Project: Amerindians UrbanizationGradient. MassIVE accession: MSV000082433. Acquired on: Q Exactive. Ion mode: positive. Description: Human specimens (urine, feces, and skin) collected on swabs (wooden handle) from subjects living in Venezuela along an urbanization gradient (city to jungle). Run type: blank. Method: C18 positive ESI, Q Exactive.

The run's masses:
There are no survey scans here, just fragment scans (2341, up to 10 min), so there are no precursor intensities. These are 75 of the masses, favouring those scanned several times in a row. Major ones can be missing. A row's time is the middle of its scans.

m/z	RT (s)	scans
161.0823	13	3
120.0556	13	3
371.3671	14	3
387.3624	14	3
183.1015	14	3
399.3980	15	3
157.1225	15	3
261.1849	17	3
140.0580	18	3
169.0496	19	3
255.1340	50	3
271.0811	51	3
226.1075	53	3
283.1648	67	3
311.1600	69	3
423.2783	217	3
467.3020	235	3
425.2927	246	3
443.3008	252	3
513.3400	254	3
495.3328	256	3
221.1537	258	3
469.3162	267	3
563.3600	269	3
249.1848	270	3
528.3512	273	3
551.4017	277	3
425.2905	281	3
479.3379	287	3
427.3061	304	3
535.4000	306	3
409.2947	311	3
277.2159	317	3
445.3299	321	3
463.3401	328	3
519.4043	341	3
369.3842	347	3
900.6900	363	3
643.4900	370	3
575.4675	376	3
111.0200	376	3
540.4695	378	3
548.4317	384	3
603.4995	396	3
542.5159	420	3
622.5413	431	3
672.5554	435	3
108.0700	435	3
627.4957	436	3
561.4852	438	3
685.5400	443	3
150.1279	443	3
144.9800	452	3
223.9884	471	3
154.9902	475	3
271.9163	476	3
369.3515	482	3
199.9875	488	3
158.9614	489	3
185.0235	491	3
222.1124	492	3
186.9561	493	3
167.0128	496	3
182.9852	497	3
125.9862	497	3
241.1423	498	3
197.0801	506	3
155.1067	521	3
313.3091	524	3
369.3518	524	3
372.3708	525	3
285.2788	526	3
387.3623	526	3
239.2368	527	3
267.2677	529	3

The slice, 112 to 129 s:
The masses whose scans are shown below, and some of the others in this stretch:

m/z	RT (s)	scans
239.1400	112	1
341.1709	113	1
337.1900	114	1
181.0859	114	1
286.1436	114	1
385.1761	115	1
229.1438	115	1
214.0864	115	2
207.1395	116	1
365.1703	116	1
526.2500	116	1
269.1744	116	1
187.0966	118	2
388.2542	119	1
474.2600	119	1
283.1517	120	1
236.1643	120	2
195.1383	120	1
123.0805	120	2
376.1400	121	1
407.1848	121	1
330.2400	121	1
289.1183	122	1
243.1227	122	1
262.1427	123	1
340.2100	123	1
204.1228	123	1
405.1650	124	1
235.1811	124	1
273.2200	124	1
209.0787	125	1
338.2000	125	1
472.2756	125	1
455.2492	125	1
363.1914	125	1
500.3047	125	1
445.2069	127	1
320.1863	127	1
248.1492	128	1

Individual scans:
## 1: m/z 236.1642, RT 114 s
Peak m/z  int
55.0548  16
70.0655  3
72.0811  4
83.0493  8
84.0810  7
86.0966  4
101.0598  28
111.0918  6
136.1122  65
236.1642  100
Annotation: The ion is C14H22NO2+. Confidence 1.00.
Fragment ions: m/z 236.1642 precursor; m/z 136.1122 C9H14N+; m/z 101.0598 C5H9O2+; m/z 86.0966 C5H12N+; m/z 84.0810 C5H10N+; m/z 83.0493 C5H7O+; m/z 72.0811 C4H10N+; m/z 70.0655 C4H8N+; m/z 55.0548 C4H7+

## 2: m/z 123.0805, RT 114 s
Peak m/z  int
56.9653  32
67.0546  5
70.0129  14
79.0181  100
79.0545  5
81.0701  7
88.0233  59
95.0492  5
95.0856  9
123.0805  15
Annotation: Likely formula C8H10O ([M+H]+, ion C8H11O+).

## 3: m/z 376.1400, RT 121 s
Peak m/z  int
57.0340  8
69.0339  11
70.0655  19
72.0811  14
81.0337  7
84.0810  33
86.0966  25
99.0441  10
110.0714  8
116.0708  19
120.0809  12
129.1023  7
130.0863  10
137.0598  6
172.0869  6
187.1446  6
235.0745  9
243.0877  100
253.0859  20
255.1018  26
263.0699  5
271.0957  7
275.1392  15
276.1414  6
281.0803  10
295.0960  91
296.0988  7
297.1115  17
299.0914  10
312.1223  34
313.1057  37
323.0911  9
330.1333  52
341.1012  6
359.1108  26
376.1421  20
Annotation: The ion is C19H22NO7+. Confidence 0.98.
Fragment ions: m/z 376.1421 precursor; m/z 359.1108 C19H19O7+ (loss of NH3); m/z 341.1012 C19H17O6+ (loss of H2O + NH3); m/z 330.1333 C18H20NO5+ (loss of CH2O2); m/z 323.0911 C19H15O5+ (loss of 2 H2O + NH3); m/z 313.1057 C18H17O5+ (loss of CH5NO2); m/z 312.1223 C18H18NO4+ (loss of CH2O2 + H2O); m/z 299.0914 C17H15O5+ (loss of C2H7NO2); m/z 297.1115 C18H17O4+ (loss of CH5NO3); m/z 295.0960 C18H15O4+; m/z 281.0803 C17H13O4+; m/z 271.0957 C16H15O4+; m/z 263.0699 C17H11O3+; m/z 255.1018 C16H15O3+; m/z 253.0859 C16H13O3+; m/z 243.0877 C11H15O6+; m/z 235.0745 C16H11O2+; m/z 137.0598 C8H9O2+; m/z 130.0863 C6H12NO2+; m/z 120.0809 C8H10N+; m/z 116.0708 C5H10NO2+; m/z 99.0441 C5H7O2+; m/z 86.0966 C5H12N+; m/z 84.0810 C5H10N+; m/z 81.0337 C5H5O+; m/z 72.0811 C4H10N+; m/z 70.0655 C4H8N+; m/z 69.0339 C4H5O+; m/z 57.0340 C3H5O+

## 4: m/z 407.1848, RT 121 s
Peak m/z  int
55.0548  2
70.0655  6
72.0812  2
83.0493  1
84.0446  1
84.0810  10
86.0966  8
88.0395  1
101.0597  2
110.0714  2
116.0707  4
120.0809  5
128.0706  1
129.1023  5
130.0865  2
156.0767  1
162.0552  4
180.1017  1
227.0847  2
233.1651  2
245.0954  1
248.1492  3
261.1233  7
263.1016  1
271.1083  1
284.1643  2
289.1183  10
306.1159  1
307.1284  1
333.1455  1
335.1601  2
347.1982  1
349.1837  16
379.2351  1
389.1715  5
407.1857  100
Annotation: Fragments with one fitting formula: 120.0809 C8H10N+, 116.0707 C5H10NO2+, 88.0395 C3H6NO2+, 86.0966 C5H12N+, 84.0810 C5H10N+, 84.0446 C4H6NO+, 72.0812 C4H10N+, 70.0655 C4H8N+, 55.0548 C4H7+. No formula scored well. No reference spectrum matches.

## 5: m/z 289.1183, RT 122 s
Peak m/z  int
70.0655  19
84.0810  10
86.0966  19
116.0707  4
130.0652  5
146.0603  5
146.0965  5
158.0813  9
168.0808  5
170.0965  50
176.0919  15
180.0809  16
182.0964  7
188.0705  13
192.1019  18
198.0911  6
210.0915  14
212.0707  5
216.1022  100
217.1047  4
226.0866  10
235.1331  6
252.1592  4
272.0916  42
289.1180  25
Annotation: The ion is C15H17N2O4+. Confidence 1.00.
Fragment ions: m/z 289.1180 precursor; m/z 272.0916 C15H14NO4+ (loss of NH3); m/z 226.0866 C14H12NO2+ (loss of CH5NO2); m/z 216.1022 C13H14NO2+ (loss of C2H3NO2); m/z 212.0707 C13H10NO2+ (loss of C2H7NO2); m/z 210.0915 C14H12NO+ (loss of CH5NO3); m/z 198.0911 C13H12NO+ (loss of C2H5NO3); m/z 192.1019 C11H14NO2+ (loss of C4H3NO2); m/z 188.0705 C11H10NO2+; m/z 182.0964 C13H12N+; m/z 180.0809 C13H10N+; m/z 170.0965 C12H12N+; m/z 168.0808 C12H10N+; m/z 158.0813 C7H12NO3+; m/z 146.0965 C10H12N+; m/z 146.0603 C9H8NO+; m/z 130.0652 C9H8N+; m/z 116.0707 C5H10NO2+; m/z 86.0966 C5H12N+; m/z 84.0810 C5H10N+; m/z 70.0655 C4H8N+

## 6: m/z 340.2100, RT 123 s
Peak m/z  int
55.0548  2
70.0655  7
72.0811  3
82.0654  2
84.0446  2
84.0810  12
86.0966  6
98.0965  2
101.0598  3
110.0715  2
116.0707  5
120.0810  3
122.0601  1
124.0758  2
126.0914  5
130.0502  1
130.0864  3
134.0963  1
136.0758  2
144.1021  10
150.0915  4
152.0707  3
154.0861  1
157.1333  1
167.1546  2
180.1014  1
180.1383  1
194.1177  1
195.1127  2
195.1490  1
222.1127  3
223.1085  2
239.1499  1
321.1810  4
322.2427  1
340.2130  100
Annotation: Fragments with one fitting formula: 167.1546 C10H19N2+, 134.0963 C9H12N+, 130.0502 C5H8NO3+, 120.0810 C8H10N+, 116.0707 C5H10NO2+, 98.0965 C6H12N+, 86.0966 C5H12N+, 84.0810 C5H10N+, 84.0446 C4H6NO+, 82.0654 C5H8N+, 72.0811 C4H10N+, 70.0655 C4H8N+, 55.0548 C4H7+. Formula candidates: C18H30NO5+ 0.20. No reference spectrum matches.

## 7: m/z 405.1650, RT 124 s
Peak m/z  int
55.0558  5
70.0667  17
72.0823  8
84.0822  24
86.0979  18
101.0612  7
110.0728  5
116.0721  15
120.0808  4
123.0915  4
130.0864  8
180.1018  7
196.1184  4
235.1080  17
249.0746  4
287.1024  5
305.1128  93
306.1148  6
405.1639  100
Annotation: Formula candidates: C20H25N2O7+ 0.25. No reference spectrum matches.

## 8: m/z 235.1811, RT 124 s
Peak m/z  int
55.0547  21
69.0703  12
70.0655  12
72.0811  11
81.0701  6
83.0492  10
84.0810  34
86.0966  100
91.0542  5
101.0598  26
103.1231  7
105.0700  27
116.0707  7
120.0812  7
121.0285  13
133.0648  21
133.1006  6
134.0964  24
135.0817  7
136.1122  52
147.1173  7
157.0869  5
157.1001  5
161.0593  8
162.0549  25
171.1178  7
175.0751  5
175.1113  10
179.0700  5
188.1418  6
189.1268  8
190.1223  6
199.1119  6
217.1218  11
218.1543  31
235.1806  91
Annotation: Ion formula probably C14H23N2O+. Confidence 0.53.
Fragment ions: m/z 235.1806 precursor; m/z 218.1543 C14H20NO+ (loss of NH3); m/z 190.1223 C12H16NO+ (loss of C2H7N); m/z 189.1268 C13H17O+ (loss of CH6N2); m/z 175.1113 C12H15O+ (loss of C2H8N2); m/z 171.1178 C13H15+; m/z 136.1122 C9H14N+ (loss of C5H9NO); m/z 134.0964 C9H12N+; m/z 133.0648 C9H9O+; m/z 120.0812 C8H10N+; m/z 105.0700 C8H9+; m/z 103.1231 C5H15N2+; m/z 91.0542 C7H7+; m/z 86.0966 C5H12N+; m/z 84.0810 C5H10N+; m/z 83.0492 C5H7O+; m/z 81.0701 C6H9+; m/z 72.0811 C4H10N+; m/z 70.0655 C4H8N+; m/z 69.0703 C5H9+; m/z 55.0547 C4H7+

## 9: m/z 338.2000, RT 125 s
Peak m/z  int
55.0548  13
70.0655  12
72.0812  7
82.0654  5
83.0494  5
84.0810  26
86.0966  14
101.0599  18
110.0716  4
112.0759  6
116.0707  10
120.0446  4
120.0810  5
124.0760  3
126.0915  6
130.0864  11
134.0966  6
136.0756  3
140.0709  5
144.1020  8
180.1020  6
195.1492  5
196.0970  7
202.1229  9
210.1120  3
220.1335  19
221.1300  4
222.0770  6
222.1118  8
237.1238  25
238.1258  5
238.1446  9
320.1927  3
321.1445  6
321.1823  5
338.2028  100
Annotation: Fragments with one fitting formula: 134.0966 C9H12N+, 120.0810 C8H10N+, 116.0707 C5H10NO2+, 86.0966 C5H12N+, 84.0810 C5H10N+, 82.0654 C5H8N+, 72.0812 C4H10N+, 70.0655 C4H8N+, 55.0548 C4H7+. No formula scored well. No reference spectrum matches.

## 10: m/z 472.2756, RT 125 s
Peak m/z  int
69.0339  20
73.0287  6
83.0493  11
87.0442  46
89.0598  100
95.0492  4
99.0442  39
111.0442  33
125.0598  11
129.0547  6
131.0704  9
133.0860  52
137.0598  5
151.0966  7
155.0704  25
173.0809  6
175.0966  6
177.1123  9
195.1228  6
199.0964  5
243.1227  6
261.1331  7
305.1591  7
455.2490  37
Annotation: Likely formula C20H38O11 ([M+NH4]+, ion C20H42NO11+). Confidence 0.97.
Fragment ions: m/z 455.2490 C20H39O11+ (loss of NH3); m/z 243.1227 C12H19O5+; m/z 199.0964 C10H15O4+; m/z 195.1228 C8H19O5+; m/z 177.1123 C8H17O4+; m/z 175.0966 C8H15O4+; m/z 173.0809 C8H13O4+; m/z 155.0704 C8H11O3+; m/z 151.0966 C6H15O4+; m/z 137.0598 C8H9O2+; m/z 131.0704 C6H11O3+; m/z 129.0547 C6H9O3+; m/z 125.0598 C7H9O2+; m/z 111.0442 C6H7O2+; m/z 99.0442 C5H7O2+; m/z 95.0492 C6H7O+; m/z 89.0598 C4H9O2+; m/z 87.0442 C4H7O2+; m/z 83.0493 C5H7O+; m/z 73.0287 C3H5O2+; m/z 69.0339 C4H5O+
Chance of each structure for C20H38O11 [M+NH4]+: OCCOCCOCCOCCOC1COC2C(OCCOCCOCCO)COC12 (in silico): 12%; OCCOCCOCCOCCOC=COC=COCCOCCOCCOCCO (in silico): 3%; something else: 85%

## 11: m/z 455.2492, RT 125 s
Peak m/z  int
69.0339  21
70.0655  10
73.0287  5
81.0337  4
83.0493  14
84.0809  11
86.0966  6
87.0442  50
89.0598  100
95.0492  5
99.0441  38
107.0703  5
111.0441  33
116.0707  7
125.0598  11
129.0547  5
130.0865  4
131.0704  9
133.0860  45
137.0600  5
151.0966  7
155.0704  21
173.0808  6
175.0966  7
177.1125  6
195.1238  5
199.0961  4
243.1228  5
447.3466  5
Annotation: Appears at about the same time as scan 10, and the two masses fit one molecule, C20H38O11, as [M+NH4]+ there and [M+H]+ here. From this scan alone: Fragments with one fitting formula: 116.0707 C5H10NO2+, 89.0598 C4H9O2+, 87.0442 C4H7O2+, 86.0966 C5H12N+, 84.0809 C5H10N+, 70.0655 C4H8N+, 69.0339 C4H5O+. No formula scored well. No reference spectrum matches.

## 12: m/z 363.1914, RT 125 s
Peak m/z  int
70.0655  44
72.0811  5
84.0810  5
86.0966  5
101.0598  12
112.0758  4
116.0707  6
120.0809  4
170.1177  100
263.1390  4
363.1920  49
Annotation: Likely formula C19H26N2O5 ([M+H]+, ion C19H27N2O5+). Confidence 0.97. Likely class: Carboxylic acids and derivatives.
Fragment ions: m/z 363.1920 precursor; m/z 263.1390 C14H19N2O3+; m/z 170.1177 C9H16NO2+; m/z 120.0809 C8H10N+; m/z 116.0707 C5H10NO2+; m/z 112.0758 C6H10NO+; m/z 101.0598 C5H9O2+; m/z 86.0966 C5H12N+; m/z 84.0810 C5H10N+; m/z 72.0811 C4H10N+; m/z 70.0655 C4H8N+

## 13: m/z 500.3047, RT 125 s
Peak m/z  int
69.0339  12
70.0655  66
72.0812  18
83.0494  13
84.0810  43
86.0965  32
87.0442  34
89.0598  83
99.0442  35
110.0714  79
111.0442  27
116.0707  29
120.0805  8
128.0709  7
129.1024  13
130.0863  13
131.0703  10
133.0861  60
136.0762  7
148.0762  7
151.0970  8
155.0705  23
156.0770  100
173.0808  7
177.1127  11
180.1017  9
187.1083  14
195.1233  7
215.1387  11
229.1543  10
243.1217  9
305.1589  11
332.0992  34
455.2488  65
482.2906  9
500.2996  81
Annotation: Precursor loses C2H7N to 455.2488. Fragments with one fitting formula: 136.0762 C8H10NO+, 120.0805 C8H10N+, 116.0707 C5H10NO2+, 89.0598 C4H9O2+, 87.0442 C4H7O2+, 86.0965 C5H12N+, 84.0810 C5H10N+, 72.0812 C4H10N+, 70.0655 C4H8N+, 69.0339 C4H5O+. No formula scored well. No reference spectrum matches.

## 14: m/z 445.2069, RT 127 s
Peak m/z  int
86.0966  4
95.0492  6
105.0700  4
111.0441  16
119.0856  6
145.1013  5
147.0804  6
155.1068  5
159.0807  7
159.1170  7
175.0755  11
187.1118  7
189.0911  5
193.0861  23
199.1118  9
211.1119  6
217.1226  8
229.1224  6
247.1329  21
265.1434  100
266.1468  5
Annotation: C21H32O10, [M+H]+, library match (level 2). SMILES OC(=O)C=C(C)C=CC1(O)C2(C)COC1(C)CC(OC1OC(CO)C(O)C(O)C1O)C2 Isomers are not excluded.
Fragment ions: m/z 265.1434 C15H21O4+; m/z 247.1329 C15H19O3+; m/z 229.1224 C15H17O2+; m/z 217.1226 C14H17O2+; m/z 211.1119 C15H15O+; m/z 199.1118 C14H15O+; m/z 193.0861 C11H13O3+; m/z 189.0911 C12H13O2+; m/z 187.1118 C13H15O+; m/z 175.0755 C11H11O2+; m/z 159.1170 C12H15+; m/z 159.0807 C11H11O+; m/z 147.0804 C10H11O+; m/z 145.1013 C11H13+; m/z 119.0856 C9H11+; m/z 111.0441 C6H7O2+; m/z 105.0700 C8H9+; m/z 95.0492 C6H7O+

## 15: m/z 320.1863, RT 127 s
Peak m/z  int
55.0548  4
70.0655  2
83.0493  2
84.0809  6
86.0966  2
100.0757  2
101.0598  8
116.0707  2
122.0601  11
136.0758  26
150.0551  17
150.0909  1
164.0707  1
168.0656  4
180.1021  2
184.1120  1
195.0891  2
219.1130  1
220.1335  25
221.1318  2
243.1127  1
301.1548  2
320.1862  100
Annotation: The ion is C18H26NO4+. Confidence 0.98.
Fragment ions: m/z 320.1862 precursor; m/z 221.1318 C17H17+; m/z 220.1335 C13H18NO2+; m/z 184.1120 C13H14N+; m/z 180.1021 C10H14NO2+; m/z 168.0656 C8H10NO3+; m/z 164.0707 C9H10NO2+; m/z 150.0909 C9H12NO+; m/z 150.0551 C8H8NO2+; m/z 136.0758 C8H10NO+; m/z 122.0601 C7H8NO+; m/z 116.0707 C5H10NO2+; m/z 101.0598 C5H9O2+; m/z 100.0757 C5H10NO+; m/z 86.0966 C5H12N+; m/z 84.0809 C5H10N+; m/z 83.0493 C5H7O+; m/z 70.0655 C4H8N+; m/z 55.0548 C4H7+

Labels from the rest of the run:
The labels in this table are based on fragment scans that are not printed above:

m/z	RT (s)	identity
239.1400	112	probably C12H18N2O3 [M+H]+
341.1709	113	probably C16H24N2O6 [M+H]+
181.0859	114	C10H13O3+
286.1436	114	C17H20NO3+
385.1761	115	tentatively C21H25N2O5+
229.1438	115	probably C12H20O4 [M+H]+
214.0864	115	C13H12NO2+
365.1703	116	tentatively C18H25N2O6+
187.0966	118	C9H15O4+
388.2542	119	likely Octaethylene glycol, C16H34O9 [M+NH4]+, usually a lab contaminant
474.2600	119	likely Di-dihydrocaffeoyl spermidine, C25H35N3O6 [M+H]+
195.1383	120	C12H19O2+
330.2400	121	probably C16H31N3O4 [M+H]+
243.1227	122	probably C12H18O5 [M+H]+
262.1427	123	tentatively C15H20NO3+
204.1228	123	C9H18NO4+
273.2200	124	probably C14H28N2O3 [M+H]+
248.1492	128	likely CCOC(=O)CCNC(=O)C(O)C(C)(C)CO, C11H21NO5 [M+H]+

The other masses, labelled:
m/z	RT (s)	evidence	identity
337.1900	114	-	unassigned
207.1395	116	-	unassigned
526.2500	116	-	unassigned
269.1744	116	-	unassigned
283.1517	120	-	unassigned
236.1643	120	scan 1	C14H22NO2+
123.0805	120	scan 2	probably C8H10O [M+H]+
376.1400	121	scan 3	C19H22NO7+
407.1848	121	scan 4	unassigned
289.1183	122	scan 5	C15H17N2O4+
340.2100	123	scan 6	unassigned
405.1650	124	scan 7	unassigned
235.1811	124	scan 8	tentatively C14H23N2O+
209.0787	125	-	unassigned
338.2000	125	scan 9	unassigned
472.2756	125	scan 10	probably C20H38O11 [M+NH4]+, in a PEG-type series, so probably a contaminant
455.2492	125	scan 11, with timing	probably [M+H]+ of the molecule that gives 472.2756 (C20H38O11), in a PEG-type series, so probably a contaminant
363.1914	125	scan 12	probably C19H26N2O5 [M+H]+
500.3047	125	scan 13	unassigned
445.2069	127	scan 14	putatively CC(C=CC1(O)C2(C)COC1(C)CC(OC1OC(CO)C(O)C(O)C1O)C2)=CC(=O)O or an isomer, C21H32O10 [M+H]+
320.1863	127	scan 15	C18H26NO4+

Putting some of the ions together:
- At 125 s, 2 masses probably come from one molecule, C20H38O11, in a PEG-type series, so probably a contaminant: 472.2756 [M+NH4]+ and 455.2492 [M+H]+.